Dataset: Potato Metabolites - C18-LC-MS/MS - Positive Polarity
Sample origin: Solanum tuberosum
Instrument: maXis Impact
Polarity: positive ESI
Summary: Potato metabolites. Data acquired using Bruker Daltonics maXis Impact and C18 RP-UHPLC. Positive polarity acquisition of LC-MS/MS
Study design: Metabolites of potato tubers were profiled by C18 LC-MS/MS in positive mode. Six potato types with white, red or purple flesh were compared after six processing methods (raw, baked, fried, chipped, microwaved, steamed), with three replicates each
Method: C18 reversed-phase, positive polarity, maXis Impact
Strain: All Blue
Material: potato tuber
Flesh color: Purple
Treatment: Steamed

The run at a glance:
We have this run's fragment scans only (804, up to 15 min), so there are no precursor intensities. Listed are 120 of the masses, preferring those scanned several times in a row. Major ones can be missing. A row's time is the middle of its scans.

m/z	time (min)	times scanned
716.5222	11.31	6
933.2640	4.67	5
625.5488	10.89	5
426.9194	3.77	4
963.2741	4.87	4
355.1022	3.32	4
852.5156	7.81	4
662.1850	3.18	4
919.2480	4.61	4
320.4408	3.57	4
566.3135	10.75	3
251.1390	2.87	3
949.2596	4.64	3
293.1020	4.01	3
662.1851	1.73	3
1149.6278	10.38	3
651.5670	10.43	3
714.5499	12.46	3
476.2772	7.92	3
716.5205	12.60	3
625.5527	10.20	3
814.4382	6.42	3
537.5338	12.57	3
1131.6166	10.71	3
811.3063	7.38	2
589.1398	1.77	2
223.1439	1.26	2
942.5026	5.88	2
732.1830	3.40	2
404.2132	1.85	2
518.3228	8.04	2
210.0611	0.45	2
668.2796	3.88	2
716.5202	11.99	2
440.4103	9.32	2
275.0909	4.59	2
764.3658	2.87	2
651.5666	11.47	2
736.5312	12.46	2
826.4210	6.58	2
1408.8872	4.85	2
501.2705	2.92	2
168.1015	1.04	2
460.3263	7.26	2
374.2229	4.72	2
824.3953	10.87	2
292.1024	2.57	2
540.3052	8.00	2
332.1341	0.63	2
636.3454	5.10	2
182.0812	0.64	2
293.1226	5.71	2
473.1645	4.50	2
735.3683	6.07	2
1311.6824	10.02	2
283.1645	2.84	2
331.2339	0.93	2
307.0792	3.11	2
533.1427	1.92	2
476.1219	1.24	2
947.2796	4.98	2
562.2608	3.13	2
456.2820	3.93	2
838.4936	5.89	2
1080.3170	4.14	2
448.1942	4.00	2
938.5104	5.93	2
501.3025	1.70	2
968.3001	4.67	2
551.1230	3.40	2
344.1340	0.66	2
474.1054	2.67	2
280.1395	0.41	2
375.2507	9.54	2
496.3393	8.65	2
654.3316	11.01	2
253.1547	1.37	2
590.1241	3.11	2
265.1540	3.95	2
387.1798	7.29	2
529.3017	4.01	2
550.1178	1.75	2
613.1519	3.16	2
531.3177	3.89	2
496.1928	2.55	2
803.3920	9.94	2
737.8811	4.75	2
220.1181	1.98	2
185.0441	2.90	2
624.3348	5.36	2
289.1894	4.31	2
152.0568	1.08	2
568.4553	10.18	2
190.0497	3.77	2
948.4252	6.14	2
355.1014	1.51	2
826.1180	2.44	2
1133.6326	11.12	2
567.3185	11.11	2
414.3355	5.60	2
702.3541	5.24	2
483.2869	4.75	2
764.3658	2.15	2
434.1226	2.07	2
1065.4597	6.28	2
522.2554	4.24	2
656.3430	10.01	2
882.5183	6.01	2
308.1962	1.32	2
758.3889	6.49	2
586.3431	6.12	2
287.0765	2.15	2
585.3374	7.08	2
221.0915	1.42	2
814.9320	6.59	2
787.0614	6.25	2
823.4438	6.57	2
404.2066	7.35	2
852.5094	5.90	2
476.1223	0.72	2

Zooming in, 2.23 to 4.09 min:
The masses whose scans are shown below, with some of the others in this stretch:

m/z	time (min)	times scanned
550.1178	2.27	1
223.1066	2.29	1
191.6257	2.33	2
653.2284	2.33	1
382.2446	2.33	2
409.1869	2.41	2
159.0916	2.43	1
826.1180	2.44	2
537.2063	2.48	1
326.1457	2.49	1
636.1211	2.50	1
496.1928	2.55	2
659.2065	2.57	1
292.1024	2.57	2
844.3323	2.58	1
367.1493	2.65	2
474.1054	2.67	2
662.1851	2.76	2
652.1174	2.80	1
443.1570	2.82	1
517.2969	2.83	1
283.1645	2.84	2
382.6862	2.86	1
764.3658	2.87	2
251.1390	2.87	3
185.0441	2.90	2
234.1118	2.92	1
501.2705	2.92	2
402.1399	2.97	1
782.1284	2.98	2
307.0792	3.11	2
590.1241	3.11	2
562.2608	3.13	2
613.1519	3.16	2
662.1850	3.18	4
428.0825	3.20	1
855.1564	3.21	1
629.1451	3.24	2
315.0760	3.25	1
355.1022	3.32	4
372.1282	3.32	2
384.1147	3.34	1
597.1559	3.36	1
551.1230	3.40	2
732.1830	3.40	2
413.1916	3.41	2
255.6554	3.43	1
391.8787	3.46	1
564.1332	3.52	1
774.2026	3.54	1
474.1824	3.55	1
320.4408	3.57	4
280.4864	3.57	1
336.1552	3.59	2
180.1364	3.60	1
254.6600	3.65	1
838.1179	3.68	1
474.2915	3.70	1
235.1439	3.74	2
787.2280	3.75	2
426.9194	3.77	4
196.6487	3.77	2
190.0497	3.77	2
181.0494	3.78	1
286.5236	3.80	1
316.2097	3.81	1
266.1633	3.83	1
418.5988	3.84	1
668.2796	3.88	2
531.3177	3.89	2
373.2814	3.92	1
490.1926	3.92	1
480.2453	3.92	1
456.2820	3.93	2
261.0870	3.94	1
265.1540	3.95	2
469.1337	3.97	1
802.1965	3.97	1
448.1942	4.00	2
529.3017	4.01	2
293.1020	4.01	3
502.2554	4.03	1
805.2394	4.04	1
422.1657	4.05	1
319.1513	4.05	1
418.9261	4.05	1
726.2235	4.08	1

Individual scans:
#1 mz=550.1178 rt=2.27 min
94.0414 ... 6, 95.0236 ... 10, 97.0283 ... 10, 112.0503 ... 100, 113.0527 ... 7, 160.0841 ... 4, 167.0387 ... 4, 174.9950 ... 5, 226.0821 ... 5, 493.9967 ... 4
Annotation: Best ion formula, uncertain: C18H25N5O13P+.
Chance of each structure for C18H24N5O13P [M+H]+:
Nc1ccn(C2OC(CO)C(OP(=O)(O)OCC3OC(n4ccc(=O)[nH]c4=O)C(O)C3O)C2O)c(=O)n1 0.22
Nc1ccn(C2OC(COP(=O)(O)OC3C(CO)OC(n4ccc(=O)[nH]c4=O)C3O)C(O)C2O)c(=O)n1 0.18
Nc1ccn(C2OC(COP(=O)(O)OC3C(O)C(CO)OC3n3ccc(=O)[nH]c3=O)C(O)C2O)c(=O)n1 0.07
Nc1ccn(C2OC(CO)C(C(OP(=O)(O)O)C3OC(n4ccc(=O)[nH]c4=O)C(O)C3O)C2O)c(=O)n1 0.04
Nc1ccn(C2OC(CO)C(OP(=O)(O)C(O)C3OC(n4ccc(=O)[nH]c4=O)C(O)C3O)C2O)c(=O)n1 0.03
none of these 0.46
Peaks:
m/z 112.0503 C4H6N3O+
m/z 97.0283 C5H5O2+
m/z 95.0236 C4H3N2O+

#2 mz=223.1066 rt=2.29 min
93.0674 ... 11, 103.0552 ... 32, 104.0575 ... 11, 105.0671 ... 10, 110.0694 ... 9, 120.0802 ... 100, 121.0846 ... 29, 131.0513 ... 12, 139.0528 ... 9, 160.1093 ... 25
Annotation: C11H15N2O3+; most likely C11H14N2O3 as [M+H]+. No structure assigned. Likely class: Carboxylic acids and derivatives.
Chance of each structure for C11H14N2O3 [M+H]+:
Glycyl-phenylalanine, NCC(=O)NC(Cc1ccccc1)C(=O)O 0.26
2-(methylcarbamoylamino)-3-phenylpropanoic acid, CNC(=O)NC(Cc1ccccc1)C(=O)O 0.05
none of these 0.69
Peaks:
m/z 120.0802 C8H10N+
m/z 105.0671 C3H9N2O2+
m/z 103.0552 C8H7+

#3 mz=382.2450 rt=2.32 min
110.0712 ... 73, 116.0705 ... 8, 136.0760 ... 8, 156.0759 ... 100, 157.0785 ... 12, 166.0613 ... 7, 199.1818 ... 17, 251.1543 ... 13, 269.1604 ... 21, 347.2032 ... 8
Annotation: Tentatively CCC(C)C(NC(=O)C(N)CC(C)C)C(=O)NC(Cc1cnc[nH]1)C(=O)O or a related isomer (C18H31N5O4, [M+H]+). Likely class: Polypeptides.
Peaks:
m/z 269.1604 C12H21N4O3+
m/z 251.1543 C17H19N2+
m/z 199.1818 C11H23N2O+
m/z 166.0613 C7H8N3O2+
m/z 156.0759 C6H10N3O2+
m/z 136.0760 C8H10NO+
m/z 116.0705 C5H10NO2+
m/z 110.0712 C5H8N3+

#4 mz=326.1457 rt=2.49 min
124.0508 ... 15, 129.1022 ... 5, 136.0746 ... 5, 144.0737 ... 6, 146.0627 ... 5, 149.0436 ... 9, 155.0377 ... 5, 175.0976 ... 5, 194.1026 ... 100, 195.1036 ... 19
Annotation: C13H20N5O5+; most likely C13H19N5O5 as [M+H]+. No structure assigned.
Peaks:
m/z 149.0436 C5H9O5+
m/z 136.0746 C8H10NO+
m/z 124.0508 C5H6N3O+

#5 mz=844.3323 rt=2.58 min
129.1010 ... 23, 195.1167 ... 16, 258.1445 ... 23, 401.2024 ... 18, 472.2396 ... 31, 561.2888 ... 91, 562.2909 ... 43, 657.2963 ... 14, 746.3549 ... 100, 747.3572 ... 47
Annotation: Likely CC(=O)NC1C(OP(=O)(O)O)OC(CO)C(O)C1OC(C)C(=O)NC(C)C(=O)NC(CCC(=O)NC(CCCCN)C(=O)NC(C)C(=O)NC(C)C(=O)O)C(=O)O or a close isomer (C31H54N7O18P, [M+H]+).
Peaks:
m/z 746.3549 C31H52N7O14+ (H3PO4 lost)
m/z 195.1167 C15H15+

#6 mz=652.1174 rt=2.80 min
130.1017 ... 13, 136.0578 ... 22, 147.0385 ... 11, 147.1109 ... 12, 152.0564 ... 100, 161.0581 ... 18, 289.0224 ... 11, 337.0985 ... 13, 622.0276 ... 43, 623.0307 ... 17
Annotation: C20H28N7O14P2+; most likely C20H27N7O14P2 as [M+H]+. No structure assigned. Likely class: Pyrimidine nucleotides.
Chance of each structure for C20H27N7O14P2 [M+H]+:
Cc1cn(C2CC(O)C(COP(=O)(O)OC3CC(n4cnc5c(=O)[nH]c(N)nc54)OC3COP(=O)(O)O)O2)c(=O)[nH]c1=O 0.39
Cc1cn(C2CC(OP(=O)(O)O)C(COP(=O)(O)O)(CC3OC(n4cnc5c(=O)[nH]c(N)nc54)CC3O)O2)c(=O)[nH]c1=O 0.06
Cc1cn(C2CC(O)C(C(OP(=O)(O)O)C3CC(n4cnc5c(=O)[nH]c(N)nc54)OC3COP(=O)(O)O)O2)c(=O)[nH]c1=O 0.05
Cc1cn(C2CC(OP(=O)(O)OCC3OC(n4cnc5c(=O)[nH]c(N)nc54)CC3OP(=O)(O)O)C(CO)O2)c(=O)[nH]c1=O 0.03
Cc1cn(C2CC(OP(=O)(O)OCC3OC(n4cnc5c(=O)[nH]c(N)nc54)CC3O)C(COP(=O)(O)O)O2)c(=O)[nH]c1=O 0.03
none of these 0.44

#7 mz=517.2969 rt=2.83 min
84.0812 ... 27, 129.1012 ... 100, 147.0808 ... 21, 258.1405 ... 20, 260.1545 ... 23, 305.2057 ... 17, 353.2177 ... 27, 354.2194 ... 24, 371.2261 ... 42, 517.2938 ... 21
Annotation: Low-mass fragments fit 84.0812 C5H10N+. Possible markers: 84.0812 (lysine or pipecolate immonium).

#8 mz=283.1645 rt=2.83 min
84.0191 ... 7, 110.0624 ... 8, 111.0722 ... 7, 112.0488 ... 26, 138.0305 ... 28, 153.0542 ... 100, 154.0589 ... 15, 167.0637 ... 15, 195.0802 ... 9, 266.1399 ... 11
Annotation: Best ion formula, uncertain: C14H23N2O4+.
Peaks:
m/z 266.1399 C14H20NO4+ (NH3 lost)
m/z 153.0542 C8H9O3+

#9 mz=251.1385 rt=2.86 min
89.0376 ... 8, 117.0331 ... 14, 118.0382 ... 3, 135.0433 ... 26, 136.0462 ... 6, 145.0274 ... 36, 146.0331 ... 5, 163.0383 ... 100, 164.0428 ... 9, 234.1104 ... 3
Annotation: Tentative: Caffeoyl putrescin (C13H18N2O3, [M+H]+), NCCCCNC(=O)C=Cc1ccc(O)c(O)c1, or a close isomer. (Cinnamic acids and derivatives).
Peaks:
m/z 163.0383 C9H7O3+ (C4H12N2 lost)
m/z 135.0433 C8H7O2+
m/z 117.0331 C8H5O+

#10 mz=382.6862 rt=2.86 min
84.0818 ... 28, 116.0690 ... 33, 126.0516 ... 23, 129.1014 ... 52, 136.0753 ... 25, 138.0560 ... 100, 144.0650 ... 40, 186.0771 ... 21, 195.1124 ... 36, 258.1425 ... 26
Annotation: Low-mass fragments fit 116.0690 C5H10NO2+, 84.0818 C5H10N+. Possible markers: 84.0818 (lysine or pipecolate immonium).

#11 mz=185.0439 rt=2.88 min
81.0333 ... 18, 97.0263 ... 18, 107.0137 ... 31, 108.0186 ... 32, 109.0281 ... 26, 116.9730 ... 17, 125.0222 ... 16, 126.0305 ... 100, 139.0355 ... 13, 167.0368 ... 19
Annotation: Tentatively 4-O-methylgallic acid, COc1c(O)cc(C(=O)O)cc1O or a related isomer (C8H8O5, [M+H]+). Likely class: Benzene and substituted derivatives.
Peaks:
m/z 125.0222 C6H5O3+ (C2H4O2 lost)
m/z 109.0281 C6H5O2+ (C2H4O3 lost)
m/z 81.0333 C5H5O+

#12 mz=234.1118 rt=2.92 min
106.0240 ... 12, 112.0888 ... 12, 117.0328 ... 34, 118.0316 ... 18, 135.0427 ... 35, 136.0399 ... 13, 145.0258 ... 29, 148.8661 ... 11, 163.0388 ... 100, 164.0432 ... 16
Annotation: Comes out with scan 9, and the two masses fit one molecule, C13H18N2O3, as [M+H]+ there and [M+H-NH3]+ here. That would make the ion C13H16NO3+.
Peaks:
m/z 163.0388 C9H7O3+ (C4H9N lost)
m/z 136.0399 C7H6NO2+ (C6H10O lost)
m/z 135.0427 C8H7O2+ (C5H9NO lost)
m/z 117.0328 C8H5O+

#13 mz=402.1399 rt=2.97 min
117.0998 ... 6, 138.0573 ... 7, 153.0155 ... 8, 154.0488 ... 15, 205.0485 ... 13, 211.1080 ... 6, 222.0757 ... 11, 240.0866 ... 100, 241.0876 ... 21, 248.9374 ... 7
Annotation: Precursor loses C6H10O5 to 240.0866, C6H12O6 to 222.0757.

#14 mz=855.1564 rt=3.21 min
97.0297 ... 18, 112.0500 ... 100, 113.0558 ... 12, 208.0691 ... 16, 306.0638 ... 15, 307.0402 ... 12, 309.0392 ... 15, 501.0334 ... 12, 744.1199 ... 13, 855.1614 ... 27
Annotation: Best ion formula, uncertain: C27H37N8O20P2+.
Chance of each structure for C27H36N8O20P2 [M+H]+:
Nc1ccn(C2OC(COP(=O)(O)OC3C(COP(=O)(O)OC4C(CO)OC(n5ccc(=O)[nH]c5=O)C4O)OC(n4ccc(N)nc4=O)C3O)C(O)C2O)c(=O)n1 0.39
Nc1ccn(C2OC(COP(=O)(O)OC3C(COP(=O)(O)OC4C(CO)OC(n5ccc(N)nc5=O)C4O)OC(n4ccc(=O)[nH]c4=O)C3O)C(O)C2O)c(=O)n1 0.09
none of these 0.52
Peaks:
m/z 855.1614 precursor
m/z 112.0500 C4H6N3O+

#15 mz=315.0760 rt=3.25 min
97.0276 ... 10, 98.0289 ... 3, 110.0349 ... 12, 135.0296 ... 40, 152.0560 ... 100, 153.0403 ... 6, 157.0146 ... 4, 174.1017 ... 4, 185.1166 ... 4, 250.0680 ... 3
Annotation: Tentative formulas, best first: C11H15N4O5S+, score 0.32.

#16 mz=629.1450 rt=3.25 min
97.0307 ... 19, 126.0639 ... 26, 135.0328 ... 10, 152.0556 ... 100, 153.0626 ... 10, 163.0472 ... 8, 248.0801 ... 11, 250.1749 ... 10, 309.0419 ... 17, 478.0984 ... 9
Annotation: Best ion formula, uncertain: C20H26N10O12P+.
Chance of each structure for C20H25N10O12P [M+H]+:
Nc1nc2c(ncn2C2OC(COP(=O)(O)OC3C(CO)OC(n4cnc5c(=O)[nH]c(N)nc54)C3O)C(O)C2O)c(=O)[nH]1 0.32
Nc1nc2c(ncn2C2OC(COP(=O)(O)OCC3OC(n4cnc5c(=O)[nH]c(N)nc54)C(O)C3O)C(O)C2O)c(=O)[nH]1 0.13
Nc1nc2c(ncn2C2OC(COP(=O)(O)OC3C(O)C(CO)OC3n3cnc4c(=O)[nH]c(N)nc43)C(O)C2O)c(=O)[nH]1 0.06
none of these 0.49

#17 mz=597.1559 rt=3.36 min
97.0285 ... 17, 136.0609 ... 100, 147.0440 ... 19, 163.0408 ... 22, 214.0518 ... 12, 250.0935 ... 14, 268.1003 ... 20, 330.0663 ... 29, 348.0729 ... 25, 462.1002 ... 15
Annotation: C20H26N10O10P+; most likely C20H25N10O10P as [M+H]+. No structure assigned. Likely class: Purine nucleotides.
Chance of each structure for C20H25N10O10P [M+H]+:
Nc1ncnc2c1ncn2C1OC(COP(=O)(O)OC2C(CO)OC(n3cnc4c(N)ncnc43)C2O)C(O)C1O 0.32
Nc1ncnc2c1ncn2C1OC(COP(=O)(O)OC2C(O)C(CO)OC2n2cnc3c(N)ncnc32)C(O)C1O 0.22
Nc1ncnc2c1ncn2C1OC(CO)C(OP(=O)(O)OC2C(CO)OC(n3cnc4c(N)ncnc43)C2O)C1O 0.05
Nc1ncnc2c1ncn2C1OC(COP(=O)(O)OCC2OC(n3cnc4c(N)ncnc43)C(O)C2O)C(O)C1O 0.04
none of these 0.37
Peaks:
m/z 97.0285 C5H5O2+

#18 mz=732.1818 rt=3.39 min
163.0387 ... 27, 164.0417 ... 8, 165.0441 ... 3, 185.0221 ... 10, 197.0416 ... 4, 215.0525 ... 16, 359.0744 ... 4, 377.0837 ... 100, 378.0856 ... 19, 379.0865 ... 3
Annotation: Best ion formula, uncertain: C32H36NaO18+. The selected precursor is its M+1 isotope peak.

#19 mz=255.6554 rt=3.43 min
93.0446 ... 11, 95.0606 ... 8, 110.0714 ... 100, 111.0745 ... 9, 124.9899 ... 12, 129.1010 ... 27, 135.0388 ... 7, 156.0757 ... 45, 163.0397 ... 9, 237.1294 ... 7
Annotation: No annotation.

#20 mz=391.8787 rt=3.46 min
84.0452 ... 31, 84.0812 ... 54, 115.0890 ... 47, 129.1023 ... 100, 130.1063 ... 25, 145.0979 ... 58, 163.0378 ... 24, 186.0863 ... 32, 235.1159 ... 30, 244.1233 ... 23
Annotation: Low-mass fragments fit 84.0812 C5H10N+, 84.0452 C4H6NO+. Possible markers: 84.0812 (lysine or pipecolate immonium), 84.0452 (glutamate or glutamine fragment).

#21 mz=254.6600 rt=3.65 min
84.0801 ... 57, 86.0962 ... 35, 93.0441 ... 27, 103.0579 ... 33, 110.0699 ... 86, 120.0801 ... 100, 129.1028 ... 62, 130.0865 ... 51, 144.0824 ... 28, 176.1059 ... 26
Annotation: Not annotated.

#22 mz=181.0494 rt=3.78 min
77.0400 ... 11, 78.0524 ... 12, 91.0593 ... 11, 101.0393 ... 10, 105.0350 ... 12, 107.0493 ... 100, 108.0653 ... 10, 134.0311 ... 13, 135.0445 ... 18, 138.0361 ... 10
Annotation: The ion is C9H9O4+.
Peaks:
m/z 135.0445 C8H7O2+ (CH2O2 lost)
m/z 107.0493 C7H7O+ (C2H2O3 lost)
m/z 101.0393 C8H5+ (CH4O4 lost)

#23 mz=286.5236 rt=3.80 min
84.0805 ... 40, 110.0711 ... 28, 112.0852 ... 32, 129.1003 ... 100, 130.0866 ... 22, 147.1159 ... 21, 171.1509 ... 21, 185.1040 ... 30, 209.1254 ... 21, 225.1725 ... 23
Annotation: Low-mass fragments fit 84.0805 C5H10N+. Possible markers: 84.0805 (lysine or pipecolate immonium).

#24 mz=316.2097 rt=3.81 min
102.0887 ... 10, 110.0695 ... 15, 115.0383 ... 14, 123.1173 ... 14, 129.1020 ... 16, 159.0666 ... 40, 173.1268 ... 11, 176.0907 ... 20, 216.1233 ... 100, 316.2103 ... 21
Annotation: Best ion formula, uncertain: C16H30NO5+.
Chance of each structure for C16H29NO5 [M+H]+:
COC(=O)CCC(=O)OCCN1C(C)(C)CC(O)CC1(C)C 0.43
C=C(CC(=O)OC)OOCCN1C(C)(C)CC(O)CC1(C)C 0.07
none of these 0.50
Peaks:
m/z 316.2103 precursor
m/z 216.1233 C10H18NO4+
m/z 176.0907 C7H14NO4+
m/z 123.1173 C9H15+
m/z 115.0383 C5H7O3+

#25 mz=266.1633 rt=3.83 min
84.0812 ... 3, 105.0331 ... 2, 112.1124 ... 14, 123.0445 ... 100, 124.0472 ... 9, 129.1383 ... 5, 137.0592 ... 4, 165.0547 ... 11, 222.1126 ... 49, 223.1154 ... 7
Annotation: Low-mass fragments fit 129.1383 C7H17N2+, 112.1124 C7H14N+.

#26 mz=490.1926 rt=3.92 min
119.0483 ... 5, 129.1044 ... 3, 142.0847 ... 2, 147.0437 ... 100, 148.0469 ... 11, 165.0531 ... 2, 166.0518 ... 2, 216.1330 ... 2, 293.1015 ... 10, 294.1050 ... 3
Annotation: C21H32NO12+; most likely C21H28O12 as [M+NH4]+. No structure assigned.
Peaks:
m/z 293.1015 C15H17O6+
m/z 147.0437 C9H7O2+
m/z 119.0483 C8H7O+

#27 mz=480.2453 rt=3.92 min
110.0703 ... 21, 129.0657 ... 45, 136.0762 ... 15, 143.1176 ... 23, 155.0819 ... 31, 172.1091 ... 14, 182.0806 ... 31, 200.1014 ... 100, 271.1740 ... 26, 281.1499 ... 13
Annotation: C22H34N5O7+; most likely C22H33N5O7 as [M+H]+. No structure assigned. Likely class: Polypeptides.
Chance of each structure for C22H33N5O7 [M+H]+:
CC(N)C(=O)NCC(=O)NC(C)C(=O)NC(C(=O)NC(Cc1ccc(O)cc1)C(=O)O)C(C)C (in silico) 0.13
CC(NC(=O)C(N)CCC(N)=O)C(=O)NC(C(=O)NC(Cc1ccc(O)cc1)C(=O)O)C(C)C (in silico) 0.04
none of these 0.83
Peaks:
m/z 281.1499 C14H21N2O4+
m/z 271.1740 C12H23N4O3+
m/z 200.1014 C8H14N3O3+
m/z 182.0806 C9H12NO3+
m/z 155.0819 C7H11N2O2+
m/z 143.1176 C7H15N2O+
m/z 136.0762 C8H10NO+
m/z 129.0657 C5H9N2O2+
m/z 110.0703 C5H8N3+

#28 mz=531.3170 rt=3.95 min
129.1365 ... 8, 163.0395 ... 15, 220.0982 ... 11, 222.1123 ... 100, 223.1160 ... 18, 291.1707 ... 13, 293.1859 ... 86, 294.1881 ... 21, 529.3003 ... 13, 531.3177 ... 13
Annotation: The ion is C28H43N4O6+. Likely class: Phenols.
Peaks:
m/z 531.3177 precursor
m/z 293.1859 C16H25N2O3+
m/z 291.1707 C16H23N2O3+
m/z 222.1123 C12H16NO3+
m/z 220.0982 C12H14NO3+
m/z 163.0395 C9H7O3+

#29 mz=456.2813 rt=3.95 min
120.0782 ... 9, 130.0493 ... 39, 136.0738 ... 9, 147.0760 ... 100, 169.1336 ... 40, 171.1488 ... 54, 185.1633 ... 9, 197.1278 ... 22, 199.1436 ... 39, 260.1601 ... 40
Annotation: C21H38N5O6+; most likely C21H37N5O6 as [M+H]+. No structure assigned.
Chance of each structure for C21H37N5O6 [M+H]+:
CC(C)CC(NC(=O)C(NC(=O)C1CCCN1)C(C)C)C(=O)NC(CCC(N)=O)C(=O)O (in silico) 0.06
CCC(C)C(NC(=O)C(NC(=O)C1CCCN1)C(C)C)C(=O)NC(CCC(N)=O)C(=O)O (in silico) 0.04
none of these 0.90
Peaks:
m/z 260.1601 C11H22N3O4+
m/z 199.1436 C10H19N2O2+
m/z 197.1278 C10H17N2O2+
m/z 171.1488 C9H19N2O+
m/z 169.1336 C9H17N2O+
m/z 147.0760 C5H11N2O3+
m/z 130.0493 C5H8NO3+

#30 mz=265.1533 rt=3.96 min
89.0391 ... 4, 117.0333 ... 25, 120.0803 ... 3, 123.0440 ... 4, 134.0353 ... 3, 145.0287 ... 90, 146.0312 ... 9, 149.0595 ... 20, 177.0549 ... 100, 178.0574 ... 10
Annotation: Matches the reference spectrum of Feruloylputrescine. Formula C14H20N2O3, ion [M+H]+, structure O=C(C=Cc1ccc(O)c(OC)c1)NCCCCN. (Phenylpropanoids and polyketides > Cinnamic acids and derivatives).
Peaks:
m/z 177.0549 C10H9O3+ feruloyl acylium
m/z 149.0595 C9H9O2+
m/z 145.0287 C9H5O2+
m/z 117.0333 C8H5O+
m/z 89.0391 C7H5+

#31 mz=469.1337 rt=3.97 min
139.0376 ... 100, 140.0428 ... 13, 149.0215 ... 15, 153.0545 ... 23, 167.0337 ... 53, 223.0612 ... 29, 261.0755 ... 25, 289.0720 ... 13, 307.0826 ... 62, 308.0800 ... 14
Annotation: C21H25O12+; most likely C21H24O12 as [M+H]+. No structure assigned.
Peaks:
m/z 307.0826 C15H15O7+
m/z 289.0720 C15H13O6+
m/z 261.0755 C14H13O5+
m/z 223.0612 C11H11O5+
m/z 167.0337 C8H7O4+
m/z 153.0545 C8H9O3+
m/z 139.0376 C7H7O3+

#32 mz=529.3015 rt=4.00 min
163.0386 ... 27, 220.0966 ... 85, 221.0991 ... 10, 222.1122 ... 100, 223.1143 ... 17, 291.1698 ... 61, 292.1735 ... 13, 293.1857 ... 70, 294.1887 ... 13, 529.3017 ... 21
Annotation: C28H41N4O6+; most likely C28H40N4O6 as [M+H]+. No structure assigned. Likely class: Phenols.
Peaks:
m/z 529.3017 precursor
m/z 293.1857 C16H25N2O3+
m/z 291.1698 C16H23N2O3+
m/z 222.1122 C12H16NO3+
m/z 220.0966 C12H14NO3+
m/z 163.0386 C9H7O3+

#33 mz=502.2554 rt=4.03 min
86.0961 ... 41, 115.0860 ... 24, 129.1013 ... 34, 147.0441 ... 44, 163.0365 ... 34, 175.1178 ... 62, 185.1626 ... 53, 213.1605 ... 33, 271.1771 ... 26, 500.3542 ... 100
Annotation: Low-mass fragments fit 115.0860 C5H11N2O+, 86.0961 C5H12N+.

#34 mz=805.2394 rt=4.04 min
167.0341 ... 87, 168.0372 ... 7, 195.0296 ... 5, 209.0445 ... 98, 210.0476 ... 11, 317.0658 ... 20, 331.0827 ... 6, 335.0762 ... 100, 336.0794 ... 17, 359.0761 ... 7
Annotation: C34H45O22+; most likely C34H44O22 as [M+H]+. No structure assigned. Likely class: Flavonoids.
Peaks:
m/z 359.0761 C18H15O8+
m/z 335.0762 C16H15O8+
m/z 331.0827 C17H15O7+
m/z 317.0658 C16H13O7+
m/z 209.0445 C10H9O5+
m/z 195.0296 C9H7O5+
m/z 167.0341 C8H7O4+

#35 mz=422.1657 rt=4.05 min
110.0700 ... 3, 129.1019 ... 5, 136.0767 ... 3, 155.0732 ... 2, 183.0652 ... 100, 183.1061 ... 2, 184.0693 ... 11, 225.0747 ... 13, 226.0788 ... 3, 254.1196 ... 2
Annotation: C17H28NO11+; most likely C17H24O11 as [M+NH4]+. No structure assigned. Likely class: Organooxygen compounds.
Peaks:
m/z 225.0747 C11H13O5+
m/z 183.0652 C9H11O4+

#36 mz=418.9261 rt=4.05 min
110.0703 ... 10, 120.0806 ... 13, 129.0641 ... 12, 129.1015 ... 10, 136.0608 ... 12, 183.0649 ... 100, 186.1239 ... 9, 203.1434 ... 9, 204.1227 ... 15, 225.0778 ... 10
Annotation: Low-mass fragments fit 120.0806 C8H10N+.

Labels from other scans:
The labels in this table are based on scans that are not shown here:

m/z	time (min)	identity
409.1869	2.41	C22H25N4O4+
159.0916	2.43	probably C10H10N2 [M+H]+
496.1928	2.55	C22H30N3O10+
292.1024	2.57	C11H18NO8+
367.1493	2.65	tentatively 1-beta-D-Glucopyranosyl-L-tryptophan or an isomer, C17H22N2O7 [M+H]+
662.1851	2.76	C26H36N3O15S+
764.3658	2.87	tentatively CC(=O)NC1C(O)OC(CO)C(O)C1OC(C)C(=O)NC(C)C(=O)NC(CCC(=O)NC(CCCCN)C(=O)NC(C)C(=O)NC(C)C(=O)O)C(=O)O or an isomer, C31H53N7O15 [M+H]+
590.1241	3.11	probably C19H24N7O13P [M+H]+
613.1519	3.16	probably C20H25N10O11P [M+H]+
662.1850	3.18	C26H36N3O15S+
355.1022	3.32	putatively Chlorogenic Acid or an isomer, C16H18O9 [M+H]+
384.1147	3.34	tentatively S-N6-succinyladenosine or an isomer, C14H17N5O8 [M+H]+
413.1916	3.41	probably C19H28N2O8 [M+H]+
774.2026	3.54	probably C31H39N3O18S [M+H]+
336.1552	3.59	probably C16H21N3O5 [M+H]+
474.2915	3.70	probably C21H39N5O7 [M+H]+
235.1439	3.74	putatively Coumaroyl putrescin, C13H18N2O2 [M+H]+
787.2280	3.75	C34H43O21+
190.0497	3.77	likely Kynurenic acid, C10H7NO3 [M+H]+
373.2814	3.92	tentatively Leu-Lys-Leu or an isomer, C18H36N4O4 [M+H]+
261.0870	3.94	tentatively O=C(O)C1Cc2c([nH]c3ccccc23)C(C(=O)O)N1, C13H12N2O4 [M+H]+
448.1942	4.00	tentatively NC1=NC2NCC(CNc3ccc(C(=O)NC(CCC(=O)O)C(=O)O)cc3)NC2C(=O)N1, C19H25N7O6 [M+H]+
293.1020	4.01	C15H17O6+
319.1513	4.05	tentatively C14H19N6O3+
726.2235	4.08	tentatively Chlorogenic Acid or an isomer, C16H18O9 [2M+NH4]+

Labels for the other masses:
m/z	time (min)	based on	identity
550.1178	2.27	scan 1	tentatively C18H25N5O13P+
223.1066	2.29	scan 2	probably C11H14N2O3 [M+H]+
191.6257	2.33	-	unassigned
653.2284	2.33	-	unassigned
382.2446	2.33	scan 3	tentatively CCC(C)C(NC(=O)C(N)CC(C)C)C(=O)NC(Cc1cnc[nH]1)C(=O)O or an isomer, C18H31N5O4 [M+H]+
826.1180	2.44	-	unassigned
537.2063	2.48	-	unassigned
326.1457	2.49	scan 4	probably C13H19N5O5 [M+H]+
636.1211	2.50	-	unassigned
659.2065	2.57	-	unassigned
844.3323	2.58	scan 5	likely CC(=O)NC1C(OP(=O)(O)O)OC(CO)C(O)C1OC(C)C(=O)NC(C)C(=O)NC(CCC(=O)NC(CCCCN)C(=O)NC(C)C(=O)NC(C)C(=O)O)C(=O)O or an isomer, C31H54N7O18P [M+H]+
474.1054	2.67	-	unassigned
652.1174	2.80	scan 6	probably C20H27N7O14P2 [M+H]+
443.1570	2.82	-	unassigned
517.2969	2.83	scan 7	unassigned
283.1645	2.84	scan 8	tentatively C14H23N2O4+
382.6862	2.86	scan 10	unassigned
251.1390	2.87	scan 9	tentatively Caffeoyl putrescin or an isomer, C13H18N2O3 [M+H]+
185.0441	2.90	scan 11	tentatively 4-O-methylgallic acid or an isomer, C8H8O5 [M+H]+
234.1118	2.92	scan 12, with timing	probably [M+H-NH3]+ of the molecule that gives 251.1390 (tentatively Caffeoyl putrescin or an isomer)
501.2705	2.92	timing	probably [2M+H]+ of the molecule that gives 251.1390 (tentatively Caffeoyl putrescin or an isomer)
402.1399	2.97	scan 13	unassigned
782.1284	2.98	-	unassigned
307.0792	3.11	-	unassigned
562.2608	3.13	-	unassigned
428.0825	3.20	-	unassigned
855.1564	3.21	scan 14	tentatively C27H37N8O20P2+
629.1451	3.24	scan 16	tentatively C20H26N10O12P+
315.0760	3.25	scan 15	unassigned
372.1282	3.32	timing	probably [M+NH4]+ of the molecule that gives 355.1022 (putatively Chlorogenic Acid or an isomer)
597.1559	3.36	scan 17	probably C20H25N10O10P [M+H]+
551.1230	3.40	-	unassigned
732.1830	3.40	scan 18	perhaps an isotope peak of C32H36NaO18+
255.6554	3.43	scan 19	unassigned
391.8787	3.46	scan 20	unassigned
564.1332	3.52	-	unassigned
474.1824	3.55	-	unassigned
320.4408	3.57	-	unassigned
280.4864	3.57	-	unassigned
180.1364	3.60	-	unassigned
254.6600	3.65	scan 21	unassigned
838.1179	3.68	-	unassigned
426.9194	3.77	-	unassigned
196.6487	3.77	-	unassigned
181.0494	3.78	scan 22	C9H9O4+
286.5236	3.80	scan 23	unassigned
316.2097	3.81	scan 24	tentatively C16H30NO5+
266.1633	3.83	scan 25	unassigned
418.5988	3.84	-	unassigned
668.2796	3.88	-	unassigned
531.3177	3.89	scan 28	C28H43N4O6+
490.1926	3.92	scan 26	probably C21H28O12 [M+NH4]+
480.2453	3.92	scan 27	probably C22H33N5O7 [M+H]+
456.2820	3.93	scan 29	probably C21H37N5O6 [M+H]+
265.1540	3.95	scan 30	putatively Feruloylputrescine, C14H20N2O3 [M+H]+
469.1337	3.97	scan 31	probably C21H24O12 [M+H]+
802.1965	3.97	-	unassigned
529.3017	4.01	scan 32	probably C28H40N4O6 [M+H]+
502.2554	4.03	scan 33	unassigned
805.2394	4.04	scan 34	probably C34H44O22 [M+H]+
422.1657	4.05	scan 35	probably C17H24O11 [M+NH4]+
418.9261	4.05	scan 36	unassigned

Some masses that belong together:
- At 2.87 min, 3 masses probably come from one molecule, tentatively Caffeoyl putrescin or an isomer (C13H18N2O3): 251.1390 [M+H]+, 501.2705 [2M+H]+ and 234.1118 [M+H-NH3]+.
- At 3.32 min, 2 masses probably come from one molecule, putatively Chlorogenic Acid or an isomer (C16H18O9): 355.1022 [M+H]+ and 372.1282 [M+NH4]+.